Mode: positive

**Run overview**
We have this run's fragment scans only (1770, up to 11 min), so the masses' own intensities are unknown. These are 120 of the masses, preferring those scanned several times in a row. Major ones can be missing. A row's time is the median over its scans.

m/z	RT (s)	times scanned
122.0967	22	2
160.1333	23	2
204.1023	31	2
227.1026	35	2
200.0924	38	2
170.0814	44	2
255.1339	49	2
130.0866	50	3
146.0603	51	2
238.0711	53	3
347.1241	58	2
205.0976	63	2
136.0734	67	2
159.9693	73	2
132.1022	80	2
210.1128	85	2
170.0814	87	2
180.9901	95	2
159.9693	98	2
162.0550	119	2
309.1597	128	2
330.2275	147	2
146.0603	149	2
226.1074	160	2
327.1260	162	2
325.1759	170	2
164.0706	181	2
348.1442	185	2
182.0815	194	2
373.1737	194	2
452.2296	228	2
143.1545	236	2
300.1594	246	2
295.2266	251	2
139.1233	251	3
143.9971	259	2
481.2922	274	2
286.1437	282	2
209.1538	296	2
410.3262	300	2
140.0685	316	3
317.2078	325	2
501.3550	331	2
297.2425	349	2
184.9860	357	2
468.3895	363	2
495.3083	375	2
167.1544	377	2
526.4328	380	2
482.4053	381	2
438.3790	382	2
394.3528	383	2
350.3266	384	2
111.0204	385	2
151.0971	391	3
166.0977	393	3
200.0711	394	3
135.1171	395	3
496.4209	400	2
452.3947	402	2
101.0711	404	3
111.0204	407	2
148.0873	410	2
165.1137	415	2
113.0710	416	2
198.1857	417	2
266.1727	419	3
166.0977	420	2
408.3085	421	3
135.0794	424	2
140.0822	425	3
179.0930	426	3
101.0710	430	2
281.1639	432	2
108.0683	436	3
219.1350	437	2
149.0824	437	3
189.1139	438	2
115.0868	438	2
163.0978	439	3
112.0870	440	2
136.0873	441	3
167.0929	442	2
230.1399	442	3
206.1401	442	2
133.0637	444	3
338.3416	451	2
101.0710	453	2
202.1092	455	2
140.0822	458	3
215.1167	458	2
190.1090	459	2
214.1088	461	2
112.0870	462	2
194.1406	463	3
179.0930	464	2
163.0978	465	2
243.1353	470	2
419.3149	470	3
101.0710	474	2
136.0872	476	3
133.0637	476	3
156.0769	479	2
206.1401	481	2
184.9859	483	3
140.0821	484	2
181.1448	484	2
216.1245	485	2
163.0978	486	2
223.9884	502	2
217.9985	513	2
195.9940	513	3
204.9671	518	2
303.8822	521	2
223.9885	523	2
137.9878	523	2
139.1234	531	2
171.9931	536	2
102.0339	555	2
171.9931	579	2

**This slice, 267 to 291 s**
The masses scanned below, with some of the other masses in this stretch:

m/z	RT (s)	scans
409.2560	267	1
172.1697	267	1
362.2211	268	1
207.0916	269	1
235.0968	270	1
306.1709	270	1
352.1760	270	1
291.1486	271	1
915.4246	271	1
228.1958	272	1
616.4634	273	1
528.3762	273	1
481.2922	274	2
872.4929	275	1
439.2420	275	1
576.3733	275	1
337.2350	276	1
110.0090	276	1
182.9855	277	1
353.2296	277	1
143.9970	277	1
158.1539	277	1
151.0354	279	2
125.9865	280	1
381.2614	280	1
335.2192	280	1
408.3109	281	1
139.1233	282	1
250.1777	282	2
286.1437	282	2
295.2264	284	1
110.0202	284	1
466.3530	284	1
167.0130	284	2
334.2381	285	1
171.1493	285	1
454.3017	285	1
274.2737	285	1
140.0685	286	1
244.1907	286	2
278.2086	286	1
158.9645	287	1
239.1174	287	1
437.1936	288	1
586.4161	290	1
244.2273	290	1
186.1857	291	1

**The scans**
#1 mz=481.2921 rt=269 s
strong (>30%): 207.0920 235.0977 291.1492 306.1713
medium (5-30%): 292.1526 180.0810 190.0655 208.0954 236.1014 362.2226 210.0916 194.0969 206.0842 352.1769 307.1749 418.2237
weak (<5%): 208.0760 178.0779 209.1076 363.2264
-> C26H37N6O3+; most likely C26H33N5O3 as [M+NH4]+. No structure assigned. Confidence 0.92. Class: Carboxylic acids and derivatives.
Candidates for C26H33N5O3 [M+NH4]+, with the chance of each: CCCCC(=O)N(Cc1ccc(-c2ccccc2-c2nn[nH]n2)cc1)C(C(=O)OCC)C(C)C 0.48; CCCCC(=O)N(Cc1ccc(-c2ccccc2-c2nn[nH]n2)cc1)C(CCC)C(=O)OCC 0.03; something else 0.49
Peak formulas, by exact mass: 180.0810 C13H10N+; 190.0655 C14H8N+; 194.0969 C14H12N+; 207.0920 C14H11N2+; 208.0760 C14H10NO+; 209.1076 C14H13N2+; 210.0916 C14H12NO+; 235.0977 C14H11N4+; 291.1492 C19H19N2O+; 306.1713 C18H20N5+; 352.1769 C19H22N5O2+; 362.2226 C23H28N3O+; 418.2237 C24H28N5O2+

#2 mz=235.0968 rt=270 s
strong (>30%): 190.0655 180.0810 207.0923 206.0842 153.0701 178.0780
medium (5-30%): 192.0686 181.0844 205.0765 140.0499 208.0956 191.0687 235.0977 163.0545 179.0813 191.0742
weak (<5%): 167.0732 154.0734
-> C14H11N4+; most likely C14H10N4 as [M+H]+. No structure assigned.

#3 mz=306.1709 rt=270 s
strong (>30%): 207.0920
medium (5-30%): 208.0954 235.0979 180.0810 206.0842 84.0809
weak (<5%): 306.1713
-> C18H20N5+; most likely C18H19N5 as [M+H]+. No structure assigned. Confidence 0.76. Class: Benzene and substituted derivatives.
Candidates for C18H19N5 [M+H]+, with the chance of each: C=CCN(C)Cc1ccc(-c2ccccc2-c2nn[nH]n2)cc1 (in silico) 0.06; CC(C)C=NCc1ccc(-c2ccccc2-c2nn[nH]n2)cc1 0.05; something else 0.89
Peak formulas, by exact mass: 84.0809 C5H10N+; 180.0810 C13H10N+; 207.0920 C14H11N2+; 235.0979 C14H11N4+; 306.1713 C18H20N5+ precursor

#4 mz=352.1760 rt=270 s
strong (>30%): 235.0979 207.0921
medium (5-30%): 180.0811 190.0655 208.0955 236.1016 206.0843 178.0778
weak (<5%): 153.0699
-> [M+H]+ of C19H21N5O2; best candidate, uncertain: CC(C)C(NCc1ccc(-c2ccccc2-c2nn[nH]n2)cc1)C(=O)O. Confidence 0.60. Class: Carboxylic acids and derivatives.
Candidates for C19H21N5O2 [M+H]+, with the chance of each: CC(C)C(NCc1ccc(-c2ccccc2-c2nn[nH]n2)cc1)C(=O)O 0.60; something else 0.40
Peak formulas, by exact mass: 153.0699 C12H9+; 180.0811 C13H10N+; 190.0655 C14H8N+; 206.0843 C14H10N2+•; 207.0921 C14H11N2+; 235.0979 C14H11N4+

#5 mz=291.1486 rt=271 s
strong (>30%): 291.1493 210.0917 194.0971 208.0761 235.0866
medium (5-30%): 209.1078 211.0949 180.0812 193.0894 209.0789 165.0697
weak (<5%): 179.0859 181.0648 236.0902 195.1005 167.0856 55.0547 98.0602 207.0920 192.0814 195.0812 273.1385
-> Neutral losses: C4H8 to 235.0866. Formula candidates: C19H19N2O+, score 0.74. Top candidate: [M+H]+ of C19H18N2O. Under C19H19N2O+: fragment formulas: 273.1385 C19H17N2+, 235.0866 C15H11N2O+, 210.0917 C14H12NO+, 209.1078 C14H13N2+, 208.0761 C14H10NO+, 207.0920 C14H11N2+, 195.0812 C14H11O+, 194.0971 C14H12N+, 192.0814 C14H10N+, 181.0648 C13H9O+, 180.0812 C13H10N+, 179.0859 C14H11+, 167.0856 C13H11+, 165.0697 C13H9+, 98.0602 C5H8NO+, 55.0547 C4H7+. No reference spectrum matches.

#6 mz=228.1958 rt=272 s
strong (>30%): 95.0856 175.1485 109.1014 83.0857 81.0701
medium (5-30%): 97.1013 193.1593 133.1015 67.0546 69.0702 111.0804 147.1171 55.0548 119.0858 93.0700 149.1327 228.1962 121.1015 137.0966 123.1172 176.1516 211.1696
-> Composition C13H26NO2+; not identified further. Confidence 1.00. Class: Fatty Acyls.
Peak formulas, by exact mass: 55.0548 C4H7+; 67.0546 C5H7+; 69.0702 C5H9+; 81.0701 C6H9+; 83.0857 C6H11+; 93.0700 C7H9+; 95.0856 C7H11+; 97.1013 C7H13+; 109.1014 C8H13+; 111.0804 C7H11O+; 119.0858 C9H11+; 121.1015 C9H13+; 123.1172 C9H15+; 133.1015 C10H13+; 147.1171 C11H15+; 149.1327 C11H17+; 175.1485 C13H19+; 193.1593 C13H21O+; 211.1696 C13H23O2+; 228.1962 C13H26NO2+ precursor

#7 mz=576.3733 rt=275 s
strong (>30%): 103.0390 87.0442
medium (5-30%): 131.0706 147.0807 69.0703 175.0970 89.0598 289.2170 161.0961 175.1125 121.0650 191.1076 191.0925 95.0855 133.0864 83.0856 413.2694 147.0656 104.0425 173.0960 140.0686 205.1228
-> C29H54NO10+; most likely C29H50O10 as [M+NH4]+. No structure assigned. Confidence 0.91.
Peak formulas, by exact mass: 69.0703 C5H9+; 83.0856 C6H11+; 87.0442 C4H7O2+; 89.0598 C4H9O2+; 95.0855 C7H11+; 103.0390 C4H7O3+; 121.0650 C8H9O+; 131.0706 C6H11O3+; 133.0864 C6H13O3+; 147.0656 C6H11O4+; 147.0807 C10H11O+; 161.0961 C11H13O+; 173.0960 C12H13O+; 175.0970 C8H15O4+; 175.1125 C12H15O+; 191.0925 C8H15O5+; 191.1076 C12H15O2+; 205.1228 C13H17O2+; 289.2170 C19H29O2+; 413.2694 C26H37O4+

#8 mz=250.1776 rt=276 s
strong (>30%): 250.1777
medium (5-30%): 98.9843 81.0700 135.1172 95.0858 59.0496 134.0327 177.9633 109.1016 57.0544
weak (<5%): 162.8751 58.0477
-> Composition C13H25NNaO2+; not identified further. This ion alone may not settle the call.

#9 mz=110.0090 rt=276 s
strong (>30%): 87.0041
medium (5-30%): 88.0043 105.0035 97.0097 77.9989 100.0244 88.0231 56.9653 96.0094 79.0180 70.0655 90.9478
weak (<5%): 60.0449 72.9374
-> Probably not a sample metabolite as such: magnesium adduct ion, MgC3H4NO2+. Confidence 0.94.

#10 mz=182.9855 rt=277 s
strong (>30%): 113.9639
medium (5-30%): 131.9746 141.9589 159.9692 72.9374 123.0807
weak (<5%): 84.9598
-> Reads as inorganic or metal-containing ion. Confidence 0.80.

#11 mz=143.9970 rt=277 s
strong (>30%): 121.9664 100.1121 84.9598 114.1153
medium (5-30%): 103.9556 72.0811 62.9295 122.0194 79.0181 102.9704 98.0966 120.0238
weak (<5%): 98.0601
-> Fragments with one fitting formula: 79.0181 C5H3O+. No formula scored well. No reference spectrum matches.

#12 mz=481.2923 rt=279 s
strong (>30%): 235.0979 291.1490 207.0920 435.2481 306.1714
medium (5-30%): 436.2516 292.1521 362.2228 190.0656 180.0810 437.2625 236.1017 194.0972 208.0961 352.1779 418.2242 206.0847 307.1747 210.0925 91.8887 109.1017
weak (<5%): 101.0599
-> C26H37N6O3+; most likely C26H33N5O3 as [M+NH4]+. No structure assigned. Confidence 0.89.
Candidates for C26H33N5O3 [M+NH4]+, with the chance of each: CCCCC(=O)N(Cc1ccc(-c2ccccc2-c2nn[nH]n2)cc1)C(C(=O)OCC)C(C)C 0.48; CCCCC(=O)N(Cc1ccc(-c2ccccc2-c2nn[nH]n2)cc1)C(CCC)C(=O)OCC 0.03; something else 0.49
Peak formulas, by exact mass: 101.0599 C5H9O2+; 109.1017 C8H13+; 180.0810 C13H10N+; 190.0656 C14H8N+; 194.0972 C14H12N+; 207.0920 C14H11N2+; 210.0925 C14H12NO+; 235.0979 C14H11N4+; 291.1490 C19H19N2O+; 306.1714 C18H20N5+; 352.1779 C19H22N5O2+; 362.2228 C23H28N3O+; 418.2242 C24H28N5O2+

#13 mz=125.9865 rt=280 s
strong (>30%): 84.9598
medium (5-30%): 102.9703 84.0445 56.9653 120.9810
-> Probably not a sample metabolite as such: calcium adduct ion, CaC3H4NO2+. Confidence 0.65.

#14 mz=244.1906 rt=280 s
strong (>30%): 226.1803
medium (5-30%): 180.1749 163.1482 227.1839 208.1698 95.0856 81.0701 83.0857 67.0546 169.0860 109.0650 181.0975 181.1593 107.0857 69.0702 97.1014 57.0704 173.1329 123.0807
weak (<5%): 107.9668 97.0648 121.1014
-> C13H26NO3+; most likely C13H25NO3 as [M+H]+. No structure assigned. Confidence 0.94. Class: Fatty Acyls.
Candidates for C13H25NO3 [M+H]+, with the chance of each: 13-amino-13-oxotridecanoic acid, NC(=O)CCCCCCCCCCCC(=O)O (in silico) 0.21; something else 0.79
Peak formulas, by exact mass: 57.0704 C4H9+; 67.0546 C5H7+; 69.0702 C5H9+; 81.0701 C6H9+; 83.0857 C6H11+; 95.0856 C7H11+; 97.0648 C6H9O+; 97.1014 C7H13+; 107.0857 C8H11+; 109.0650 C7H9O+; 121.1014 C9H13+; 123.0807 C8H11O+; 163.1482 C12H19+; 173.1329 C13H17+; 180.1749 C12H22N+; 181.1593 C12H21O+; 208.1698 C13H22NO+; 226.1803 C13H24NO2+

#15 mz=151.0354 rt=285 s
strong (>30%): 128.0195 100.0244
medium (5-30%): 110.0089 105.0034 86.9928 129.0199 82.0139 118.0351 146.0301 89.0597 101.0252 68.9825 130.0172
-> Probably not a sample metabolite as such: magnesium adduct ion, MgC5H7N2O2+. Confidence 0.79.

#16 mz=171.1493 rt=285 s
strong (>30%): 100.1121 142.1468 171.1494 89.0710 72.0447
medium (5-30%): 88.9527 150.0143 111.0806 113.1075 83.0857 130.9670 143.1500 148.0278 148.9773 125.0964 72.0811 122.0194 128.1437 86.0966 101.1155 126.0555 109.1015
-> C9H19N2O+; most likely C9H18N2O as [M+H]+. No structure assigned. Confidence 0.82.
Peak formulas, by exact mass: 72.0447 C3H6NO+; 72.0811 C4H10N+; 83.0857 C6H11+; 86.0966 C5H12N+; 89.0710 C3H9N2O+; 100.1121 C6H14N+; 109.1015 C8H13+; 111.0806 C7H11O+; 113.1075 C6H13N2+; 125.0964 C8H13O+; 128.1437 C8H18N+; 171.1494 C9H19N2O+ precursor

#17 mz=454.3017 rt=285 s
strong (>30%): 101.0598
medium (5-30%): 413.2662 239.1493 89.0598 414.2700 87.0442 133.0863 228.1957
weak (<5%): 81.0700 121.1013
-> Fragments with one fitting formula: 133.0863 C6H13O3+, 101.0598 C5H9O2+, 89.0598 C4H9O2+, 87.0442 C4H7O2+. Formula candidates: C21H44NO9+, score 0.27. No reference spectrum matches.

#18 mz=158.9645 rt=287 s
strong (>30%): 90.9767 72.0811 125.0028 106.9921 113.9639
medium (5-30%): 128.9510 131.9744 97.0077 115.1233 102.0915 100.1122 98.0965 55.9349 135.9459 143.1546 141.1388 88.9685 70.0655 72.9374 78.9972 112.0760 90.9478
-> No formula scored well. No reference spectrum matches.

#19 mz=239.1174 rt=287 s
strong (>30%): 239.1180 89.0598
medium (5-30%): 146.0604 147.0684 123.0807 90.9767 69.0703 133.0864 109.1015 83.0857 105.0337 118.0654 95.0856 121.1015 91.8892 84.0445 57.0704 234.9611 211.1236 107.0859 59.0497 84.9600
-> Best ion formula, uncertain: C15H15N2O+. This spectrum alone may not be enough to confirm it. Confidence 0.80.
Peak formulas, by exact mass: 57.0704 C4H9+; 59.0497 C3H7O+; 69.0703 C5H9+; 84.0445 C4H6NO+; 95.0856 C7H11+; 105.0337 C7H5O+; 107.0859 C8H11+; 118.0654 C8H8N+; 123.0807 C8H11O+; 146.0604 C9H8NO+; 147.0684 C9H9NO+•; 211.1236 C14H15N2+; 239.1180 C15H15N2O+ precursor

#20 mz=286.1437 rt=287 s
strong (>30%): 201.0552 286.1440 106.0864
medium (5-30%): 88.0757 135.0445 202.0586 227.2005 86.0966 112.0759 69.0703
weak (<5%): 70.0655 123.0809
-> [M+H]+ of C17H19NO3, probably Piperine, O=C(C=CC=Cc1ccc2c(c1)OCO2)N1CCCCC1. Confidence 0.75. Class: Benzodioxoles.
Candidates for C17H19NO3 [M+H]+, with the chance of each: Piperine, O=C(C=CC=Cc1ccc2c(c1)OCO2)N1CCCCC1 0.75; something else 0.25
Peak formulas, by exact mass: 69.0703 C5H9+; 70.0655 C4H8N+; 86.0966 C5H12N+; 88.0757 C4H10NO+; 106.0864 C4H12NO2+; 112.0759 C6H10NO+; 123.0809 C8H11O+; 135.0445 C8H7O2+; 201.0552 C12H9O3+; 286.1440 C17H20NO3+ precursor

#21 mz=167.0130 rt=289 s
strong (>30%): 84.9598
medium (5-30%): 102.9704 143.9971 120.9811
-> Reads as inorganic or metal-containing ion. Confidence 0.80.

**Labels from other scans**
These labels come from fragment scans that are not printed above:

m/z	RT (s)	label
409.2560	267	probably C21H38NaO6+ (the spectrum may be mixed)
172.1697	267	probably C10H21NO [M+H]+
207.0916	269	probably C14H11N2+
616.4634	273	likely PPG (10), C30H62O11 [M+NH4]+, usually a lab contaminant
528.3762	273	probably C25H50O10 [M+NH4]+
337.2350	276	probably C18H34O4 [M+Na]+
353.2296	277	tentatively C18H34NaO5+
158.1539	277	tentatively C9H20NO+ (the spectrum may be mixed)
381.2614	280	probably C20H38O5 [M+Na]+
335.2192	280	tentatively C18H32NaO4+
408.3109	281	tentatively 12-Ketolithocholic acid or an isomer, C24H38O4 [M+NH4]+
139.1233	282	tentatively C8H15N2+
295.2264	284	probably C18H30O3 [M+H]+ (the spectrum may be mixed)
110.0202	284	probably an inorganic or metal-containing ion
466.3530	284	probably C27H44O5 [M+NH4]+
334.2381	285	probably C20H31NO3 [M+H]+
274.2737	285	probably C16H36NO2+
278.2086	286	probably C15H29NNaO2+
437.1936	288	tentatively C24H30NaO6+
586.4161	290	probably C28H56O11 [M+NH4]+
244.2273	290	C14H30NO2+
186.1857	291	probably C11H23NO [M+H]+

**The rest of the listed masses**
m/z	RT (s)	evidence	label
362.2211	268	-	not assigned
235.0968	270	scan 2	probably C14H10N4 [M+H]+
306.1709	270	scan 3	probably C18H19N5 [M+H]+
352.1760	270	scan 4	tentatively CC(C)C(NCc1ccc(-c2ccccc2-c2nn[nH]n2)cc1)C(=O)O, C19H21N5O2 [M+H]+
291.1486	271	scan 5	not assigned
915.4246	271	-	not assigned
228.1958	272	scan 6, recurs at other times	C13H26NO2+ (perhaps background, or a peak's tail)
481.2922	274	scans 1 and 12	probably C26H33N5O3 [M+NH4]+
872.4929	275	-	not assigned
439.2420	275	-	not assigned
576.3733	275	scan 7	probably C29H50O10 [M+NH4]+
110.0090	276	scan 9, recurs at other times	probably a magnesium adduct ion (perhaps background, or a peak's tail)
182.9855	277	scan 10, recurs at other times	probably an inorganic or metal-containing ion (perhaps background, or a peak's tail)
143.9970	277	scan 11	not assigned
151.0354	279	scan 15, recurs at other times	probably a magnesium adduct ion (perhaps background, or a peak's tail)
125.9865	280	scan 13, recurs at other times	probably a calcium adduct ion (perhaps background, or a peak's tail)
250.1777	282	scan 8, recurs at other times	probably C13H25NNaO2+ (perhaps background, or a peak's tail)
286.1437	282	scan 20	likely Piperine, C17H19NO3 [M+H]+
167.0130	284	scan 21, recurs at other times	probably an inorganic or metal-containing ion (perhaps background, or a peak's tail)
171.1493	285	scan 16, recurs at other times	probably C9H18N2O [M+H]+ (perhaps background, or a peak's tail)
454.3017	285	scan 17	not assigned
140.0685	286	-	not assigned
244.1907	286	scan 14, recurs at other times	probably C13H25NO3 [M+H]+ (perhaps background, or a peak's tail)
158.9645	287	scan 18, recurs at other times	not assigned (perhaps background, or a peak's tail)
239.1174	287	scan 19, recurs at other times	tentatively C15H15N2O+ (perhaps background, or a peak's tail)